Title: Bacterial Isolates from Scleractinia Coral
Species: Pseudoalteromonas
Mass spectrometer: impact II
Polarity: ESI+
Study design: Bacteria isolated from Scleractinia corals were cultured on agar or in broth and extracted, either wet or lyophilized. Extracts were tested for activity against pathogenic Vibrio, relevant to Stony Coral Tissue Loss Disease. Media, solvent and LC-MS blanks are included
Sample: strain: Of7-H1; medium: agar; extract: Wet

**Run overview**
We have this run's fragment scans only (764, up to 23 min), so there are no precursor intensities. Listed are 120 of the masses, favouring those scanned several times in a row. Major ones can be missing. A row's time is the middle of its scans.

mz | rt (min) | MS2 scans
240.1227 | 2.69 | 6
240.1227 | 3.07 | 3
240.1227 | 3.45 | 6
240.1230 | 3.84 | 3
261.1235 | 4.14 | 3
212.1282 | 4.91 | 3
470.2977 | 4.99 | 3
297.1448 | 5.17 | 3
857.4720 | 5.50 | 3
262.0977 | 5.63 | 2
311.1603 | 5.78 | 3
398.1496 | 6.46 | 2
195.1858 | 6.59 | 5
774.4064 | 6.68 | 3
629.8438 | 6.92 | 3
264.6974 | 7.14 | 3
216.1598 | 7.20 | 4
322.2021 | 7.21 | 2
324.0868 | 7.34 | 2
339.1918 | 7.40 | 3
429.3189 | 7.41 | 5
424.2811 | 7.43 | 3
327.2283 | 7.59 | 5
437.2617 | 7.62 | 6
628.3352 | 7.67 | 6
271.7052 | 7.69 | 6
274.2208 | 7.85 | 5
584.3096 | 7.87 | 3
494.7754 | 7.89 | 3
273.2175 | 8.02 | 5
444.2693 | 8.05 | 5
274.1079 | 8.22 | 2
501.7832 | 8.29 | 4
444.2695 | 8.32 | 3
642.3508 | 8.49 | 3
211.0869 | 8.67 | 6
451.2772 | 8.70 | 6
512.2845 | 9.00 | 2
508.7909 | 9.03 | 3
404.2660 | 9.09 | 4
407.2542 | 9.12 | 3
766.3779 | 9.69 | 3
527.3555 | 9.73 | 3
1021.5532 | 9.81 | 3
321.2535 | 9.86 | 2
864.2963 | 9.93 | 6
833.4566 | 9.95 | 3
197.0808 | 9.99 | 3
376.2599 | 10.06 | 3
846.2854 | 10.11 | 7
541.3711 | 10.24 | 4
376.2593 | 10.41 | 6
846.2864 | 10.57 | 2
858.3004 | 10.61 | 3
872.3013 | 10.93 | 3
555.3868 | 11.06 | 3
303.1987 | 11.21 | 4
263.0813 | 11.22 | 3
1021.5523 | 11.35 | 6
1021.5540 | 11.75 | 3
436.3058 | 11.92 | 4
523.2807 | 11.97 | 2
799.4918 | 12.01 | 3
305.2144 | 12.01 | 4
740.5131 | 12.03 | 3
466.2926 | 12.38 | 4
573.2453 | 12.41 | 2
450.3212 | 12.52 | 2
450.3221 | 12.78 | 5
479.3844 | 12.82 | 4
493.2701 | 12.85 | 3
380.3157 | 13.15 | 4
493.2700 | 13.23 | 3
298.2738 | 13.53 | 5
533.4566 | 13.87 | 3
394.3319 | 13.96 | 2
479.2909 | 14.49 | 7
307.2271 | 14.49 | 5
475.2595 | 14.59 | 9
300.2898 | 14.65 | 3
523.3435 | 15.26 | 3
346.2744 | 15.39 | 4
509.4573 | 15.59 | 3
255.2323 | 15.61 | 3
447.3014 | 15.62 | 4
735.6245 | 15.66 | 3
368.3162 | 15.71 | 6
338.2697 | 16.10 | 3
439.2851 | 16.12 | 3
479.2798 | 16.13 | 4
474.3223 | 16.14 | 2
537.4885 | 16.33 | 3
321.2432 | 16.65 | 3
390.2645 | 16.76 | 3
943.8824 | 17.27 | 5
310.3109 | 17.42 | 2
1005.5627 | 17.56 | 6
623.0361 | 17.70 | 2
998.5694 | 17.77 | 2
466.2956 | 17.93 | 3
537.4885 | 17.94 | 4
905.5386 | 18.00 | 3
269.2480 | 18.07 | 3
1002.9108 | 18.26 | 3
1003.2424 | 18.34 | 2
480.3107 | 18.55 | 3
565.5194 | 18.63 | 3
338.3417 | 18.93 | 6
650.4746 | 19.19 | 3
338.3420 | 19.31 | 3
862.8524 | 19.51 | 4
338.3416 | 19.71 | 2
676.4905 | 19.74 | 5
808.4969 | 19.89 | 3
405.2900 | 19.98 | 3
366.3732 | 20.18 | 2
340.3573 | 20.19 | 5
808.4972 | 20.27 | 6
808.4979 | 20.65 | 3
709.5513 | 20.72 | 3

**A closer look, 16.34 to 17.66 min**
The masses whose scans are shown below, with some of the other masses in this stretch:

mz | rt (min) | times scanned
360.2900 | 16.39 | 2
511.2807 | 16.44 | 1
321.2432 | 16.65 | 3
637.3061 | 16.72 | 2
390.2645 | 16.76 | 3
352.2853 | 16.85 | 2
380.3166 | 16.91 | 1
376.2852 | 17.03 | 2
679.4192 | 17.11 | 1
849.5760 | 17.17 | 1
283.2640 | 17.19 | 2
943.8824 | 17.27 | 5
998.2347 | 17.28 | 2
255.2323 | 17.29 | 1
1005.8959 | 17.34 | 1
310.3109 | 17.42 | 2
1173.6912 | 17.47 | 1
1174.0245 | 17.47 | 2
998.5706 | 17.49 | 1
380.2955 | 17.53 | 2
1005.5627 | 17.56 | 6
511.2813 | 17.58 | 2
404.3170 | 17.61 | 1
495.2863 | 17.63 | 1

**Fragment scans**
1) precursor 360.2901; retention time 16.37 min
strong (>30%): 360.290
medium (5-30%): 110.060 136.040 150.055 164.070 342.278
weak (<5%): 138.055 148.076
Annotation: Composition C23H38NO2+; not identified further. Confidence 0.98.

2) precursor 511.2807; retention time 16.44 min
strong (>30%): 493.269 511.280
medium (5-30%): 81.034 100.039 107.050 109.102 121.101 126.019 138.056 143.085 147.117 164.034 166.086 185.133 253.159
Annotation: C29H39N2O6+; most likely C29H38N2O6 as [M+H]+. No structure assigned. Confidence 0.98.
Candidates for C29H38N2O6 [M+H]+, with the chance of each:
  Maltophilin, CCC1CC2CC3C4CC=CC(=O)NCCC(O)C5NC(=O)C(=C(O)C=CC4CC(=O)C3C2C1C)C5=O, p=13%
  something else, p=87%

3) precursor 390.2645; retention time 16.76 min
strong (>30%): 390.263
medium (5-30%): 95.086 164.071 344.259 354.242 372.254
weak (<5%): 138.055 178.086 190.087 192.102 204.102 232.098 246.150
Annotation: Composition C23H36NO4+; not identified further. Confidence 0.99.

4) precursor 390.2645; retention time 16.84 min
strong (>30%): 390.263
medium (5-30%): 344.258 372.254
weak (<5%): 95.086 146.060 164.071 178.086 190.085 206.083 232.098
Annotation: C23H36NO4+; most likely C23H35NO4 as [M+H]+. No structure assigned. Confidence 0.80.
Candidates for C23H35NO4 [M+H]+, with the chance of each:
  4-(15-carboxypentadec-9-enylamino)benzoic acid, O=C(O)CCCCCC=CCCCCCCCCNc1ccc(C(=O)O)cc1, p=48%
  CC(C=O)CCC(N)CCC(CCCCC=CC(=O)O)Cc1ccc(O)cc1, p=6%
  something else, p=46%

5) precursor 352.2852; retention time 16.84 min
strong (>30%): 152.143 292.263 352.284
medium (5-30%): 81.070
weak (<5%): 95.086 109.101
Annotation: Composition C21H38NO3+; not identified further. Confidence 1.00.

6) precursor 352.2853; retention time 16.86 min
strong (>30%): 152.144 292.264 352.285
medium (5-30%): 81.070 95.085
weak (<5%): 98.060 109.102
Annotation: Composition C21H38NO3+; not identified further. Confidence 1.00.

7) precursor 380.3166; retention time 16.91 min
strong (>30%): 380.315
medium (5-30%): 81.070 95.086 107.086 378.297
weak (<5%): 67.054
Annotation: Composition C23H42NO3+; not identified further. Confidence 0.93.

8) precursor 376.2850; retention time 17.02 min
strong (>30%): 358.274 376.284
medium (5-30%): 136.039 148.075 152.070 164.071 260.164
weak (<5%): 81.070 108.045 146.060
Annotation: C23H38NO3+; most likely C23H37NO3 as [M+H]+. No structure assigned. Confidence 0.94.
Candidates for C23H37NO3 [M+H]+, with the chance of each:
  CCCCCCC=CCCCCCCCCNc1c(O)cccc1C(=O)O (in silico), p=13%
  CCCCCCC=CCCCCCCCCNc1cc(C(=O)O)ccc1O (in silico), p=3%
  something else, p=84%

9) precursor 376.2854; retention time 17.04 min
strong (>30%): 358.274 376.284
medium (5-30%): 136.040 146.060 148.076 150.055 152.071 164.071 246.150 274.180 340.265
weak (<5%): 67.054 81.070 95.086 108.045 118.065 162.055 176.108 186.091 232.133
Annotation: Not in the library, but it fragments like *Nc1c(O)cccc1C(=O)O with * = one 10:1 alkyl chain offset by +84.0939 = +C6H12. So [M+H]+ of C23H37NO3. The scaffold is a hypothesis.

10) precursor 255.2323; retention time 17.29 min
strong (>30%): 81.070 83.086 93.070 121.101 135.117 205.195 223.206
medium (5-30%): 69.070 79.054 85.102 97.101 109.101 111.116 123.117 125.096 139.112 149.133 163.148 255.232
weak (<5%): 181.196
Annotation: Composition C16H31O2+; not identified further. Confidence 1.00. Likely class: Fatty Acyls.
Candidates for C16H32O3 [M+H-H2O]+, with the chance of each:
  methyl 10-hydroxypentadecanoate, CCCCCC(O)CCCCCCCCC(=O)OC, p=6%
  methyl 8-hydroxypentadecanoate, CCCCCCCC(O)CCCCCCC(=O)OC, p=5%
  methyl 7-hydroxypentadecanoate, CCCCCCCCC(O)CCCCCC(=O)OC, p=5%
  methyl 9-hydroxypentadecanoate, CCCCCCC(O)CCCCCCCC(=O)OC, p=5%
  something else, p=79%

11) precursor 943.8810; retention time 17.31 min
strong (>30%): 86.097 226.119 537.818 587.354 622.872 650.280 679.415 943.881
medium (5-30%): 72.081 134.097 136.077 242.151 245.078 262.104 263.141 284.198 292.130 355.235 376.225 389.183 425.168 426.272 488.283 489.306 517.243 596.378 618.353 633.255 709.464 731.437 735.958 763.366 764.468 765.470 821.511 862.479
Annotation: Fragments with one fitting formula: 136.077 C8H10NO+, 134.097 C9H12N+, 86.097 C5H12N+, 72.081 C4H10N+. Commonly read as 86.097 (leucine or isoleucine immonium), though other structures fit.

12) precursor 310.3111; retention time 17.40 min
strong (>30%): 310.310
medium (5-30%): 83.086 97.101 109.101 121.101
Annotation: Composition C20H40NO+; not identified further. Confidence 1.00.

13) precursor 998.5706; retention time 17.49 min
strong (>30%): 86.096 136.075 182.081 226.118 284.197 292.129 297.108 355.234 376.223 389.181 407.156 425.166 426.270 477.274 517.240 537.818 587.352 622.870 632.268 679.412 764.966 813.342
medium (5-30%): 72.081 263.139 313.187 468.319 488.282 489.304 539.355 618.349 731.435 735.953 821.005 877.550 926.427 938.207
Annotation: Fragments with one fitting formula: 86.096 C5H12N+, 72.081 C4H10N+. Commonly read as 86.096 (leucine or isoleucine immonium), though other structures fit.

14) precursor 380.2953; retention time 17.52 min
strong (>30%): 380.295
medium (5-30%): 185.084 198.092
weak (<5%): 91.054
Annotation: C26H38NO+; most likely C26H37NO as [M+H]+. No structure assigned. Confidence 0.78.
Candidates for C26H37NO [M+H]+, with the chance of each:
  1-prop-2-enyl-2-[(E)-tetradec-1-enyl]quinolin-4-one, C=CCn1c(C=CCCCCCCCCCCCC)cc(=O)c2ccccc21, p=10%
  1-cyclopropyl-2-[(E)-tetradec-1-enyl]quinolin-4-one, CCCCCCCCCCCCC=Cc1cc(=O)c2ccccc2n1C1CC1, p=4%
  something else, p=86%

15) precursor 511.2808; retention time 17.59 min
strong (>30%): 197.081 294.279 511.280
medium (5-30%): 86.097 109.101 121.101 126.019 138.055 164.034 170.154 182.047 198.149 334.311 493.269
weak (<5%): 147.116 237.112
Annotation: Ion C29H39N2O6+; neutral C29H38N2O6, RDBE 12; structure open.

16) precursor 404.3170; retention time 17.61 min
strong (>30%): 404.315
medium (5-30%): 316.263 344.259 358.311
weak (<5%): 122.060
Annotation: Mass differences fit CH2O2 to 358.311. C25H42NO3+; most likely C25H41NO3 as [M+H]+. No structure assigned. Confidence 0.71.

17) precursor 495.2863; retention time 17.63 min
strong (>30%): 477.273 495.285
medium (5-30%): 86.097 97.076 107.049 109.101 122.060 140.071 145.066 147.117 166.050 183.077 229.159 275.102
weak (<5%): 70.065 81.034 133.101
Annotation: C29H39N2O5+; most likely C29H38N2O5 as [M+H]+. No structure assigned. Confidence 0.96.
Candidates for C29H38N2O5 [M+H]+, with the chance of each:
  CCC1C(C)CC2C3CC4=CCC(=O)c5c(O)[nH]c(c5O)CCCNC(=O)C=CCC4C3C3OC3C12, p=16%
  10-epi-xanthobaccin C, CCC1CC2CC3C4CC=CC(=O)NCCCC5NC(=O)C(=C(O)C=CC4CC(=O)C3C2C1C)C5=O, p=7%
  something else, p=77%

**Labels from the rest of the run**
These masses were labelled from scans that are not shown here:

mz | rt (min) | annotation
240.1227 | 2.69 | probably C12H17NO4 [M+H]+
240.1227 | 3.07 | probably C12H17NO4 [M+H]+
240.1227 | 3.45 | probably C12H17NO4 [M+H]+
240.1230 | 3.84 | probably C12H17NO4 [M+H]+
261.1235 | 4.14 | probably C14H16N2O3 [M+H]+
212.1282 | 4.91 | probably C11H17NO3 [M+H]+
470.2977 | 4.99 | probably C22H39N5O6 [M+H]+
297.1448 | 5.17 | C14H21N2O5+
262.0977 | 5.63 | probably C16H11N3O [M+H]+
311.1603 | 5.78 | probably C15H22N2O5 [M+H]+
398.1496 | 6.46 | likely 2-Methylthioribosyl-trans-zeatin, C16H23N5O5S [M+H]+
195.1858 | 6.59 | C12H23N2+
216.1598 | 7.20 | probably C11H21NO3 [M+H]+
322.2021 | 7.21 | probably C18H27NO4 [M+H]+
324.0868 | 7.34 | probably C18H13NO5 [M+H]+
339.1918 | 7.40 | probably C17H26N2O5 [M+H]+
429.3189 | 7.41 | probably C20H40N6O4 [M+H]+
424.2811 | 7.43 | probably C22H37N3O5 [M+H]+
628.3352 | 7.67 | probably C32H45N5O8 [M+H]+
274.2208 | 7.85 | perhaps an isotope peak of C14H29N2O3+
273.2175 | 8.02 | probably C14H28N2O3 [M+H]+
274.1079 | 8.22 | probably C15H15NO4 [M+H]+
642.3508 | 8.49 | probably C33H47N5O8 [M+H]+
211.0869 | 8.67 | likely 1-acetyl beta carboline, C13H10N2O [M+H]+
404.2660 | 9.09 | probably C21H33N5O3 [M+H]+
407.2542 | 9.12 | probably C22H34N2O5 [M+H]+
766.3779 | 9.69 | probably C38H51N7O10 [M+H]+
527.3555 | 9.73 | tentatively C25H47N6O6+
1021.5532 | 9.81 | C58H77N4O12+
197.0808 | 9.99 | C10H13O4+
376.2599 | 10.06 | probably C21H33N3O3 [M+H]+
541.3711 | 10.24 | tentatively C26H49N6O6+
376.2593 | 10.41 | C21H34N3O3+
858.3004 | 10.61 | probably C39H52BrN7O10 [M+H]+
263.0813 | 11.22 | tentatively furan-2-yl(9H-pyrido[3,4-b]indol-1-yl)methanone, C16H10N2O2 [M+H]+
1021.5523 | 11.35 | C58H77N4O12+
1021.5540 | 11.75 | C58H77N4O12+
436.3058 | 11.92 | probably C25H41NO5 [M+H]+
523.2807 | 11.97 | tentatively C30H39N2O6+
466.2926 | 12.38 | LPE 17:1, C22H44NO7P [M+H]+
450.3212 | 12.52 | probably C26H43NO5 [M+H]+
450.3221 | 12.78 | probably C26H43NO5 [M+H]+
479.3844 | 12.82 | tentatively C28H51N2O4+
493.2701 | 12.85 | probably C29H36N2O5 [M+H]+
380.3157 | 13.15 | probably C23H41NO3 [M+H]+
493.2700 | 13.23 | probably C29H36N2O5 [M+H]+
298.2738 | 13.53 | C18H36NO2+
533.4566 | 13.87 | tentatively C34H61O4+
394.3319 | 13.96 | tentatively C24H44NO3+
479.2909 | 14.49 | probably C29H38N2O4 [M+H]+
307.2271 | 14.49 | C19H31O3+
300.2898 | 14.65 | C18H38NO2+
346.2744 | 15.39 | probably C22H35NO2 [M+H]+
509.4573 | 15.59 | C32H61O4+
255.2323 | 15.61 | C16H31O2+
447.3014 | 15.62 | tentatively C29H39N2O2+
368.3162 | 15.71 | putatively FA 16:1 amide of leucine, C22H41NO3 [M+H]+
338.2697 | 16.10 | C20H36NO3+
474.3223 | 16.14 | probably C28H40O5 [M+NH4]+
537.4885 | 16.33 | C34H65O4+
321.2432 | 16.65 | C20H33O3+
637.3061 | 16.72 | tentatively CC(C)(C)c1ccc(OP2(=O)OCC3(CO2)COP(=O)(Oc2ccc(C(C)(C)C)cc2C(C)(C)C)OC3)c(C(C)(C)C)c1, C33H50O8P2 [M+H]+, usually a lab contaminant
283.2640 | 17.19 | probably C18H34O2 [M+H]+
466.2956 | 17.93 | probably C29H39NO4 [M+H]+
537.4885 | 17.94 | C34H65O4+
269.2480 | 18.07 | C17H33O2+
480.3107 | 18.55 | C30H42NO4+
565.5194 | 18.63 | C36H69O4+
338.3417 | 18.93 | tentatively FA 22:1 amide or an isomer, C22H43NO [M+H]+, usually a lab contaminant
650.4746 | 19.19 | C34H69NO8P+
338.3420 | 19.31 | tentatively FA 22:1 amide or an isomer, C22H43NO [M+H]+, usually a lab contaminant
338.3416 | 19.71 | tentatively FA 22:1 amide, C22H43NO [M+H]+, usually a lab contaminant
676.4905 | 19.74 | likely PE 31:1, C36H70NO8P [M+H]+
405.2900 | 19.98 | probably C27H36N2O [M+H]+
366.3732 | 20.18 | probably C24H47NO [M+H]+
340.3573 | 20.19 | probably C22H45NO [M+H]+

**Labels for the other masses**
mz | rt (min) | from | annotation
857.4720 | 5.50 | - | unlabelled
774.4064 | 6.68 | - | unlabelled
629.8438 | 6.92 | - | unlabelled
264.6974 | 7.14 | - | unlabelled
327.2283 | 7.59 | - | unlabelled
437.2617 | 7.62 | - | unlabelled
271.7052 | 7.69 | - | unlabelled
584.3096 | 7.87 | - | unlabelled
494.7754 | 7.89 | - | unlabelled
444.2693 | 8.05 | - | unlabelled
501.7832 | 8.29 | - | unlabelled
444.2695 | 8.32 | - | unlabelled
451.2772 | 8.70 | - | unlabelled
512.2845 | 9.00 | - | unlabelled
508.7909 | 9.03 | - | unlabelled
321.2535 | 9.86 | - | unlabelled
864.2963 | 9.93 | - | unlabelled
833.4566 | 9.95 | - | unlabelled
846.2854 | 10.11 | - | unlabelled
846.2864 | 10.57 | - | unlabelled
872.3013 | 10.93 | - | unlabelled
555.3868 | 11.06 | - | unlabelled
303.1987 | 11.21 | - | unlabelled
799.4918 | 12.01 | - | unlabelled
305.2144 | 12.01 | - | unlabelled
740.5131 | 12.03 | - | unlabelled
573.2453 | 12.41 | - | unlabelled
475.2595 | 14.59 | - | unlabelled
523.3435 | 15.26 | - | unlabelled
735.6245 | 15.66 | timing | probably [2M+H]+ of the molecule that gives 368.3162 (putatively FA 16:1 amide of leucine)
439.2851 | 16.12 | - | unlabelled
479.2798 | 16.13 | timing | probably [M+Na]+ of the molecule that gives 474.3223 (C28H40O5)
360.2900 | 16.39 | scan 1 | C23H38NO2+
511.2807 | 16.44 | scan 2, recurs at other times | probably C29H38N2O6 [M+H]+ (perhaps background, or a peak's tail)
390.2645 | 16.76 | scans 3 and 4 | probably C23H35NO4 [M+H]+
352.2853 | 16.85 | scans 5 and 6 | C21H38NO3+
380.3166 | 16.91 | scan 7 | C23H42NO3+
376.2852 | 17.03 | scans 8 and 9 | probably C23H37NO3 [M+H]+
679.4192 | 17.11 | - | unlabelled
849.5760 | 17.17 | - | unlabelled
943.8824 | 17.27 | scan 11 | unlabelled
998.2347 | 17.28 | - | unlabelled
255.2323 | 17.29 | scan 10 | C16H31O2+
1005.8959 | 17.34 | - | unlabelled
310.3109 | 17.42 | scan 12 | C20H40NO+
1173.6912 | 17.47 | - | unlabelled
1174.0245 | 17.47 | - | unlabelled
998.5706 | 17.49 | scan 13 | unlabelled
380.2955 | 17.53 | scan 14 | probably C26H37NO [M+H]+
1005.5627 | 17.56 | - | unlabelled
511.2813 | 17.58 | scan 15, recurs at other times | C29H39N2O6+ (perhaps background, or a peak's tail)
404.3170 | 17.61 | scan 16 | probably C25H41NO3 [M+H]+
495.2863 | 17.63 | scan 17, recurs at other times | probably C29H38N2O5 [M+H]+ (perhaps background, or a peak's tail)
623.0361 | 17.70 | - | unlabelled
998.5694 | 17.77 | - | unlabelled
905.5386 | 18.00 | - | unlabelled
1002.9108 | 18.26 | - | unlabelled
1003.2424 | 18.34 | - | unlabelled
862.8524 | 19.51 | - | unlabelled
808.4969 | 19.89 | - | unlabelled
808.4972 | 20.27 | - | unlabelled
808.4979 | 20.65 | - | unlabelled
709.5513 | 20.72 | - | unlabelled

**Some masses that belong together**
- At 15.71 min, 2 masses probably come from one molecule, putatively FA 16:1 amide of leucine (C22H41NO3): 368.3162 [M+H]+ and 735.6245 [2M+H]+.
- At 16.14 min, 2 masses probably come from one molecule, C28H40O5: 474.3223 [M+NH4]+ and 479.2798 [M+Na]+.